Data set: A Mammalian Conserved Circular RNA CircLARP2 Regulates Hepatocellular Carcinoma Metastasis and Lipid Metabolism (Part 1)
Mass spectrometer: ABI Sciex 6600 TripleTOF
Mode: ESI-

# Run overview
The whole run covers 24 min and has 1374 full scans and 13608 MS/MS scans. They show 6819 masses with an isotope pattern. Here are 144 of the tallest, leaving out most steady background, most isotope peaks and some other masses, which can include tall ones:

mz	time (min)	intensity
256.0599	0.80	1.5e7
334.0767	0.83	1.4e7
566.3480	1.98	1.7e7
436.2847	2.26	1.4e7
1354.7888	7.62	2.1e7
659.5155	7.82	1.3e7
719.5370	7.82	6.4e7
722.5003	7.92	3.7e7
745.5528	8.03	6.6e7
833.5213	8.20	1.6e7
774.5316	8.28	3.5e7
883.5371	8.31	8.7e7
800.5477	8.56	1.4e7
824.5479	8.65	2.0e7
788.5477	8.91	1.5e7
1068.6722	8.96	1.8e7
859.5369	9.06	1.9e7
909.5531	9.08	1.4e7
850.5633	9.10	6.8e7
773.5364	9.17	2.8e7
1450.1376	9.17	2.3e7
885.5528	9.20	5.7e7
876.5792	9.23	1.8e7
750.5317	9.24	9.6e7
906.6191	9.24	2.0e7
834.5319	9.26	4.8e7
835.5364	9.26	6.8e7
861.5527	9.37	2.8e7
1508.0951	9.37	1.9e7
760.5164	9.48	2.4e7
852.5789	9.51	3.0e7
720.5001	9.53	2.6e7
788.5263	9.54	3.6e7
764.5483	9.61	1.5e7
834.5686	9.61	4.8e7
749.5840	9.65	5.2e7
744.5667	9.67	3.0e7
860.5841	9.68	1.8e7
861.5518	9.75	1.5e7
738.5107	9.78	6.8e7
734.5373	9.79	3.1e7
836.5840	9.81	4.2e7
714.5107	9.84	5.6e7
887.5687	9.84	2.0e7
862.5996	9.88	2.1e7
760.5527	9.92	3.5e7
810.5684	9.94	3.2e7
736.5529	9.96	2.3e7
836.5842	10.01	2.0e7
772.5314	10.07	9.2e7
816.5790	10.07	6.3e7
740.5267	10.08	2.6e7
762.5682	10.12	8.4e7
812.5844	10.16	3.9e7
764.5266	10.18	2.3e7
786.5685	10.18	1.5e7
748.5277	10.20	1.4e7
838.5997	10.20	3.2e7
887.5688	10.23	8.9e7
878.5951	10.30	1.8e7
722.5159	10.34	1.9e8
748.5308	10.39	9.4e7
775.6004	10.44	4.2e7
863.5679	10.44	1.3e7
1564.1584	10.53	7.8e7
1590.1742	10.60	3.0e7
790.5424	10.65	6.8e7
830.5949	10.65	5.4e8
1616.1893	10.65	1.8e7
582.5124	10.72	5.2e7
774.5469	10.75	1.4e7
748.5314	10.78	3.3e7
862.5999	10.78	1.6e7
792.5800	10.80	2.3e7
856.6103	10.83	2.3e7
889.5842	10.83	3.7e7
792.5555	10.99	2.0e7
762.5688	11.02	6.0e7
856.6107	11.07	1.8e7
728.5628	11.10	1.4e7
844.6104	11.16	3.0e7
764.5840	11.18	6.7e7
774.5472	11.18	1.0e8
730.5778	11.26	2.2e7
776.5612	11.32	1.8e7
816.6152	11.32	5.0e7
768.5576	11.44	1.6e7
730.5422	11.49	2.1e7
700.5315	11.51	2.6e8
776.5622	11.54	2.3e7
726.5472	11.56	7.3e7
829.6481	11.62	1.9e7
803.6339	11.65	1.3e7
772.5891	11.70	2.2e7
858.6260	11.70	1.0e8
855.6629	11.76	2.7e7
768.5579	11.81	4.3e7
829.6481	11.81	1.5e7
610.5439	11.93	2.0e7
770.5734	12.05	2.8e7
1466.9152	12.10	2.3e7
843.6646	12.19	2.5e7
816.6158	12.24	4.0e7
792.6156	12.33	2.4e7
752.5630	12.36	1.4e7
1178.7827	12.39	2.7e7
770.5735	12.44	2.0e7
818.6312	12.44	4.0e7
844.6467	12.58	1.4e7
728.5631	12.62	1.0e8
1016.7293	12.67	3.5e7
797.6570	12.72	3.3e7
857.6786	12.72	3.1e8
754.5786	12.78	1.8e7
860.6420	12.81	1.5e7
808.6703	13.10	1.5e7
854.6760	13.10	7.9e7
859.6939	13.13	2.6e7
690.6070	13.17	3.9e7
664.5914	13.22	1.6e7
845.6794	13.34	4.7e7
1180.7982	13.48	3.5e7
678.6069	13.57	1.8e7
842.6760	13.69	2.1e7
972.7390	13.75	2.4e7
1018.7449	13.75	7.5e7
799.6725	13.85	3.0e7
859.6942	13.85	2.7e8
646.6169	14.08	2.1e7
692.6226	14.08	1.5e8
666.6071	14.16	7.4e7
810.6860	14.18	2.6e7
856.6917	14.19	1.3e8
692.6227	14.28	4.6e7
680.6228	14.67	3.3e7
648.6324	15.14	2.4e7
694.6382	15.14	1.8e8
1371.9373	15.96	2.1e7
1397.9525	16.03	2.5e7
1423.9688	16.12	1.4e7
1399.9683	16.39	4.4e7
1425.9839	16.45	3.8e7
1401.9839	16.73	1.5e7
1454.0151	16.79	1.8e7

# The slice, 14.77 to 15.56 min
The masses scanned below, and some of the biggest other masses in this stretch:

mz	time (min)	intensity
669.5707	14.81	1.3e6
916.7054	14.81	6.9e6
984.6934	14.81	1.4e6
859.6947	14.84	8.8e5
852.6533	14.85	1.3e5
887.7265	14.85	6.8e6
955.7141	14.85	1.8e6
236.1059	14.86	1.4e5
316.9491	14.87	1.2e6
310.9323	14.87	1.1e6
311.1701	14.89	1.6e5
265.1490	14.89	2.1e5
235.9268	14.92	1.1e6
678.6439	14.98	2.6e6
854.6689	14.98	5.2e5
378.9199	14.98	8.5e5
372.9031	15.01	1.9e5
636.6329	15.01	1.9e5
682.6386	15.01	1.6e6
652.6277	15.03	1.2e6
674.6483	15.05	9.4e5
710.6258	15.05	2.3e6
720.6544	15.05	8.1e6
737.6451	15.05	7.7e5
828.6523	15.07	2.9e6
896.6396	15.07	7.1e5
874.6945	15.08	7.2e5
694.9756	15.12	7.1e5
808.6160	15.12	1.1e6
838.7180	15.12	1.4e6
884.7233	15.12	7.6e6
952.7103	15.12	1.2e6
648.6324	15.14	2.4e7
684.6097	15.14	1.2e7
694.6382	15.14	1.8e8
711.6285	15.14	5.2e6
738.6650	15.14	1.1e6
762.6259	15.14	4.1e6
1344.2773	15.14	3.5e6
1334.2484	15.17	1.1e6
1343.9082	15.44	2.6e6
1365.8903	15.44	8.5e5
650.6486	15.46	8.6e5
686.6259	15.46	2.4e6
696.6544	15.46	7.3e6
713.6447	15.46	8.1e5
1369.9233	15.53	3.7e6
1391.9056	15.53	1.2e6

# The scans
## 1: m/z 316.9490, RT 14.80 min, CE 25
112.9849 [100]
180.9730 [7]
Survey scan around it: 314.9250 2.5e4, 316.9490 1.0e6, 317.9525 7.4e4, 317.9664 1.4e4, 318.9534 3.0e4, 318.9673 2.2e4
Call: Reads as inorganic or metal-containing ion. Estimated probability 0.80.

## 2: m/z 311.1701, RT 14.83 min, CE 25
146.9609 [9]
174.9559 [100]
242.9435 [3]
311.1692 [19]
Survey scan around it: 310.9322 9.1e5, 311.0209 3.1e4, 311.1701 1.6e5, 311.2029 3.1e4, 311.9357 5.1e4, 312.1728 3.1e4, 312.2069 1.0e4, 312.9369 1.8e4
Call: Ion formula probably C17H27O3S-. The call may need more than this one scan. Much of the strong signal is not assigned to this ion. The spectrum may be mixed.

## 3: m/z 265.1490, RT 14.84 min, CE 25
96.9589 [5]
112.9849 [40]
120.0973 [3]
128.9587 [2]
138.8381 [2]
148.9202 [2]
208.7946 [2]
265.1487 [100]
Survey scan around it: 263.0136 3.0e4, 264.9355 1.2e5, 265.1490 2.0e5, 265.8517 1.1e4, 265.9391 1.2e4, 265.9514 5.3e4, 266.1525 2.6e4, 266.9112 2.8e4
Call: Ion formula probably C12H25O4S-. This scan alone may not settle the call.

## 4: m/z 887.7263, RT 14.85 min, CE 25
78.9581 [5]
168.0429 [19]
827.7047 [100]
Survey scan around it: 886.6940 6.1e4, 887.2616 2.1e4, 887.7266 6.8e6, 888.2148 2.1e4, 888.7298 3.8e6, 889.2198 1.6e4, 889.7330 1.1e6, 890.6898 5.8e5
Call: [M+HCOO]- of SM 44:1;O2, C49H99N2O6P. Estimated probability 0.95.
Peak assignments: m/z 827.7047 C48H96N2O6P- (C2H4O2 lost) | m/z 168.0429 C4H11NO4P-

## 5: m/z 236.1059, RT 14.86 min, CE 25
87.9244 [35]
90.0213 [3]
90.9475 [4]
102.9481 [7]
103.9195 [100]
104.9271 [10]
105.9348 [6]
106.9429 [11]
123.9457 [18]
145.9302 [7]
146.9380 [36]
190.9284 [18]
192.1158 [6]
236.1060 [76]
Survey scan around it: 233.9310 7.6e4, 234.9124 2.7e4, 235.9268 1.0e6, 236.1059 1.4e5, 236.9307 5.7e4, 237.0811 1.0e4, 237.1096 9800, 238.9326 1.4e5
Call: Reads as inorganic or metal-containing ion. Estimated probability 0.80. The spectrum may be mixed.

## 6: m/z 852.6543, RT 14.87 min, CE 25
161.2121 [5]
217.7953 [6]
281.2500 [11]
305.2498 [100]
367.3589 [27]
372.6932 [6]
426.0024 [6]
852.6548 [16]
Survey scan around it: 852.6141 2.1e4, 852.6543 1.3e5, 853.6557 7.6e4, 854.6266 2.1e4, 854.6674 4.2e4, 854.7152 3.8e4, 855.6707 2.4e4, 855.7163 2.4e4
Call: Tentatively the lipid PE 44:3 (C49H92NO8P, [M-H]-). Estimated probability 0.51.
Peak assignments: m/z 852.6548 C49H91NO8P- precursor | m/z 367.3589 C24H47O2- | m/z 305.2498 C20H33O2- | m/z 281.2500 C18H33O2-

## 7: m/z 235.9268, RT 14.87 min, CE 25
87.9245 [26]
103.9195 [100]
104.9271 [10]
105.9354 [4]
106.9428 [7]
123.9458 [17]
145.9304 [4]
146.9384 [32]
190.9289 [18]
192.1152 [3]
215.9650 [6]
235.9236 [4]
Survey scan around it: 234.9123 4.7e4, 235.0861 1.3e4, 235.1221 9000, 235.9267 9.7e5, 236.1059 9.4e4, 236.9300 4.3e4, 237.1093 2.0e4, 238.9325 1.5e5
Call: Reads as inorganic or metal-containing ion. Estimated probability 0.80.

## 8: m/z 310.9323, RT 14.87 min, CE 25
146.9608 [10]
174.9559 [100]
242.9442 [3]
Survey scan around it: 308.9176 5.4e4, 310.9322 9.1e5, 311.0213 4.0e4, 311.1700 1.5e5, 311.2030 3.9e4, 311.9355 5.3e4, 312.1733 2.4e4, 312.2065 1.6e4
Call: Reads as inorganic or metal-containing ion. Estimated probability 0.80.

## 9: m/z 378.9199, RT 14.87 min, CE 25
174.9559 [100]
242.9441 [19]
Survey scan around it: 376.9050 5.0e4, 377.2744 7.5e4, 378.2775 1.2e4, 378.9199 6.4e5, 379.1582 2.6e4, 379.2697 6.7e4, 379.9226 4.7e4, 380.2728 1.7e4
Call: Reads as inorganic or metal-containing ion. Estimated probability 0.80.

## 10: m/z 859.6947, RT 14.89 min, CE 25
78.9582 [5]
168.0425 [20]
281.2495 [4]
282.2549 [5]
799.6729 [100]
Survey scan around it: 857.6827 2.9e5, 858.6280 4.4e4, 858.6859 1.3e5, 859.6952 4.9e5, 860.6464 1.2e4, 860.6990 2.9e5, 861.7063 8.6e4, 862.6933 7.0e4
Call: SM 42:1;O2, C47H95N2O6P, [M+HCOO]-; sphingomyelin by its class-specific fragments.
Peak assignments: m/z 799.6729 C46H92N2O6P- (C2H4O2 lost) | m/z 281.2495 C18H33O2- | m/z 168.0425 C8H8O4-•

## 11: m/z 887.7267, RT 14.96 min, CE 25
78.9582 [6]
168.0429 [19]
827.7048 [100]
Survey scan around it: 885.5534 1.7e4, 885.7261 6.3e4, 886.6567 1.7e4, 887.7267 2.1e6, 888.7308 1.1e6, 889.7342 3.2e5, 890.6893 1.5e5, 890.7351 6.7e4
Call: [M+HCOO]- of SM 44:1;O2, C49H99N2O6P. Estimated probability 0.95.
Peak assignments: m/z 827.7048 C48H96N2O6P- (C2H4O2 lost) | m/z 168.0429 C4H11NO4P-

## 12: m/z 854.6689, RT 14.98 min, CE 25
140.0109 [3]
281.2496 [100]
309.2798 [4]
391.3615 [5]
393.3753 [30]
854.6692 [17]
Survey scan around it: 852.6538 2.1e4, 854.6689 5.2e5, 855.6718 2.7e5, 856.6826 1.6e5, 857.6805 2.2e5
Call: The fragments point to phosphatidylethanolamine: PE 18:1_26:1, C49H94NO8P, [M-H]-.
Peak assignments: m/z 854.6692 C49H93NO8P- precursor | m/z 393.3753 C26H49O2- | m/z 281.2496 C18H33O2-

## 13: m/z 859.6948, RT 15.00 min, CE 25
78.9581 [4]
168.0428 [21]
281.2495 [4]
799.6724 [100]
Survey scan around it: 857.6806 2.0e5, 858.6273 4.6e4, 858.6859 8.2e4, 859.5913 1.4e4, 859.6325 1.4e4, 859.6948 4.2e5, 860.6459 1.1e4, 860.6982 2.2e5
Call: Lipid: SM 42:1;O2 (C47H95N2O6P, [M+HCOO]-).
Peak assignments: m/z 799.6724 C46H92N2O6P- (C2H4O2 lost) | m/z 168.0428 C4H11NO4P-

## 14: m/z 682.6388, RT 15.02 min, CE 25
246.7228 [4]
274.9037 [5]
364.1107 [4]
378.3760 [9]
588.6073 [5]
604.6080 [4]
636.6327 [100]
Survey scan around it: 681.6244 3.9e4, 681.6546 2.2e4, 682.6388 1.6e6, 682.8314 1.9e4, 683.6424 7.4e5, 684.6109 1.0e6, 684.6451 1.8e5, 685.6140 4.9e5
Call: The ion is C42H84NO5-. Estimated probability 0.97.
Peak assignments: m/z 636.6327 C41H82NO3- (CH2O2 lost) | m/z 378.3760 C25H48NO-

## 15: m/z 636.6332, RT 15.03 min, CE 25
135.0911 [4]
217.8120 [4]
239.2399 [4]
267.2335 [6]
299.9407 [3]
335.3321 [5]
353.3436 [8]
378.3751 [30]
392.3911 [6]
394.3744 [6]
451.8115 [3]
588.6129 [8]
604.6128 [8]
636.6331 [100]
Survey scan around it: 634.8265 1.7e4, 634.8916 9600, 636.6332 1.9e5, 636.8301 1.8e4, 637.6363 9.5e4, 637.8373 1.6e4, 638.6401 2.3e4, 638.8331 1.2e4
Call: Appears at about the same time as scan 14, which has this ion among its fragments, so it may be a piece broken off in the ion source. Without that clue: Ion C41H82NO3-, likely [M-H]- of C41H83NO3; structure open. Estimated probability 0.94.
Peak assignments: m/z 636.6331 C41H82NO3- precursor | m/z 392.3911 C26H50NO- | m/z 378.3751 C25H48NO- | m/z 353.3436 C23H45O2- | m/z 335.3321 C23H43O- | m/z 267.2335 C17H31O2-

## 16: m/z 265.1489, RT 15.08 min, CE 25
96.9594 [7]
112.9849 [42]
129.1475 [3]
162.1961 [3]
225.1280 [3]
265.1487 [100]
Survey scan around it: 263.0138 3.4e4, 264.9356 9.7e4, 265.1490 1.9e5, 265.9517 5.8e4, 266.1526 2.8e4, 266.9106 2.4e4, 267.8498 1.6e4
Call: Ion formula probably C12H25O4S-. This scan alone may not settle the call.

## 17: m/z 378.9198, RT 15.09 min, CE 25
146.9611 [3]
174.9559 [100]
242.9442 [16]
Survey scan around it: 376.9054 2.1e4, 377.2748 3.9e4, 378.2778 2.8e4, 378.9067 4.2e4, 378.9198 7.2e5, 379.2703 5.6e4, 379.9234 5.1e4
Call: Reads as inorganic or metal-containing ion. Estimated probability 0.80.

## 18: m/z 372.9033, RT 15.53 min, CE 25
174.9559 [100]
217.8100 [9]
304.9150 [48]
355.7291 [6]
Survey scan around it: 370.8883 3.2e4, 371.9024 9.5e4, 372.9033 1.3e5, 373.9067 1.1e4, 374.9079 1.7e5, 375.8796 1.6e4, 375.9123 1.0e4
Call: Reads as inorganic or metal-containing ion. This scan alone may not settle the call. Estimated probability 0.78.

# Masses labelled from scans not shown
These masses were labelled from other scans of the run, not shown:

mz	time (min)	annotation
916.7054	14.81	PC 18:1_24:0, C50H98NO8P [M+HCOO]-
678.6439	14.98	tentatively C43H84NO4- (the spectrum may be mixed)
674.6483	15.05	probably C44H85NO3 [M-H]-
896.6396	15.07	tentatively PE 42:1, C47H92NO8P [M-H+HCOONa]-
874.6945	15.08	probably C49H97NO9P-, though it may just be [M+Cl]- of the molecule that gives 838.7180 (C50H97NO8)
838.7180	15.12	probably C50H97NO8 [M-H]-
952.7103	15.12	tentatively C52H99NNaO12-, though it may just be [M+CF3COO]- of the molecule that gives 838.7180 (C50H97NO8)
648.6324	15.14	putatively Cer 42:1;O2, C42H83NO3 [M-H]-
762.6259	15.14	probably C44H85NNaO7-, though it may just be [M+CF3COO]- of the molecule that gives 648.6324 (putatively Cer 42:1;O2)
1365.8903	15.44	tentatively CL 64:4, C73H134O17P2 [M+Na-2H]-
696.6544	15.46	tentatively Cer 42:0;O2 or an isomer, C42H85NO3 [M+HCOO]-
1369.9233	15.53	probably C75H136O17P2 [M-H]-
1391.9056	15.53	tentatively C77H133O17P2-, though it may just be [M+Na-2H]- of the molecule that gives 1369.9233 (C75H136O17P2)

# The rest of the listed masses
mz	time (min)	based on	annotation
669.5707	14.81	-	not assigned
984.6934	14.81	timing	probably [M+HCOO+HCOONa]- of the molecule that gives 916.7054 (PC 18:1_24:0)
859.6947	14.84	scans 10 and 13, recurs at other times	SM 42:1;O2, C47H95N2O6P [M+HCOO]- (perhaps background, or a peak's tail)
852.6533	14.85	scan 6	tentatively PE 44:3, C49H92NO8P [M-H]-
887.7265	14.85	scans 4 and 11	SM 44:1;O2, C49H99N2O6P [M+HCOO]-
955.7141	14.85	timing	probably [M+HCOO+HCOONa]- of the molecule that gives 887.7265 (SM 44:1;O2)
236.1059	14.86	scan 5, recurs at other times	probably an inorganic or metal-containing ion (perhaps background, or a peak's tail)
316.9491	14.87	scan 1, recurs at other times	probably an inorganic or metal-containing ion (perhaps background, or a peak's tail)
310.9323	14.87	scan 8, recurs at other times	probably an inorganic or metal-containing ion (perhaps background, or a peak's tail)
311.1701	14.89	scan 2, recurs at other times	tentatively C17H27O3S- (the spectrum may be mixed) (perhaps background, or a peak's tail)
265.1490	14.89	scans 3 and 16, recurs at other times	tentatively C12H25O4S- (perhaps background, or a peak's tail)
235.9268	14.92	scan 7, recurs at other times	probably an inorganic or metal-containing ion (perhaps background, or a peak's tail)
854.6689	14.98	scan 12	PE 18:1_26:1, C49H94NO8P [M-H]-
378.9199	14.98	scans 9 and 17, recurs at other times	probably an inorganic or metal-containing ion (perhaps background, or a peak's tail)
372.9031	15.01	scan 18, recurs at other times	probably an inorganic or metal-containing ion (perhaps background, or a peak's tail)
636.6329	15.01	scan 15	probably C41H83NO3 [M-H]-
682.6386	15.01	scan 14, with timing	probably [M+HCOO]- of the molecule that gives 636.6329 (C41H83NO3)
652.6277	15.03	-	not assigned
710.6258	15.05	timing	probably [M+Cl]- of the molecule that gives 674.6483 (C44H85NO3)
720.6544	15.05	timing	probably [M+HCOO]- of the molecule that gives 674.6483 (C44H85NO3)
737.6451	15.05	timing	probably [M+NO3]- of the molecule that gives 674.6483 (C44H85NO3)
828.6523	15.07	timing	probably [M-H]- of the molecule that gives 896.6396 (tentatively PE 42:1)
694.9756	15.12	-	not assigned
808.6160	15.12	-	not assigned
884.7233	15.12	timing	probably [M+HCOO]- of the molecule that gives 838.7180 (C50H97NO8)
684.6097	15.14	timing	probably [M+Cl]- of the molecule that gives 648.6324 (putatively Cer 42:1;O2)
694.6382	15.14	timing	probably [M+HCOO]- of the molecule that gives 648.6324 (putatively Cer 42:1;O2)
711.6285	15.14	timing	probably [M+NO3]- of the molecule that gives 648.6324 (putatively Cer 42:1;O2)
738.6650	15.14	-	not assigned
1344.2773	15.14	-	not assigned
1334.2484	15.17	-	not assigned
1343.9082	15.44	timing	probably [M-H]- of the molecule that gives 1365.8903 (tentatively CL 64:4)
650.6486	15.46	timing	probably [M-H]- of the molecule that gives 696.6544 (tentatively Cer 42:0;O2 or an isomer)
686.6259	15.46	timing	probably [M+Cl]- of the molecule that gives 696.6544 (tentatively Cer 42:0;O2 or an isomer)
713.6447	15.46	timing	probably [M+NO3]- of the molecule that gives 696.6544 (tentatively Cer 42:0;O2 or an isomer)

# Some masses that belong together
- At 14.81 min, 2 masses probably come from one molecule, PC 18:1_24:0 (C50H98NO8P): 916.7054 [M+HCOO]- and 984.6934 [M+HCOO+HCOONa]-.
- At 14.85 min, 2 masses probably come from one molecule, SM 44:1;O2 (C49H99N2O6P): 887.7265 [M+HCOO]- and 955.7141 [M+HCOO+HCOONa]-.
- At 15.01 min, 2 masses probably come from one molecule, C41H83NO3: 636.6329 [M-H]- and 682.6386 [M+HCOO]-.
- At 15.05 min, 4 masses probably come from one molecule, C44H85NO3: 674.6483 [M-H]-, 720.6544 [M+HCOO]-, 710.6258 [M+Cl]- and 737.6451 [M+NO3]-.
- At 15.07 min, 2 masses probably come from one molecule, tentatively PE 42:1 (C47H92NO8P): 896.6396 [M-H+HCOONa]- and 828.6523 [M-H]-.
- At 15.12 min, 2 masses probably come from one molecule, C50H97NO8: 838.7180 [M-H]- and 884.7233 [M+HCOO]-.
- At 15.14 min, 4 masses probably come from one molecule, putatively Cer 42:1;O2 (C42H83NO3): 648.6324 [M-H]-, 694.6382 [M+HCOO]-, 684.6097 [M+Cl]- and 711.6285 [M+NO3]-.
- At 15.44 min, 2 masses probably come from one molecule, tentatively CL 64:4 (C73H134O17P2): 1365.8903 [M+Na-2H]- and 1343.9082 [M-H]-.
- At 15.46 min, 4 masses probably come from one molecule, tentatively Cer 42:0;O2 or an isomer (C42H85NO3): 696.6544 [M+HCOO]-, 650.6486 [M-H]-, 686.6259 [M+Cl]- and 713.6447 [M+NO3]-.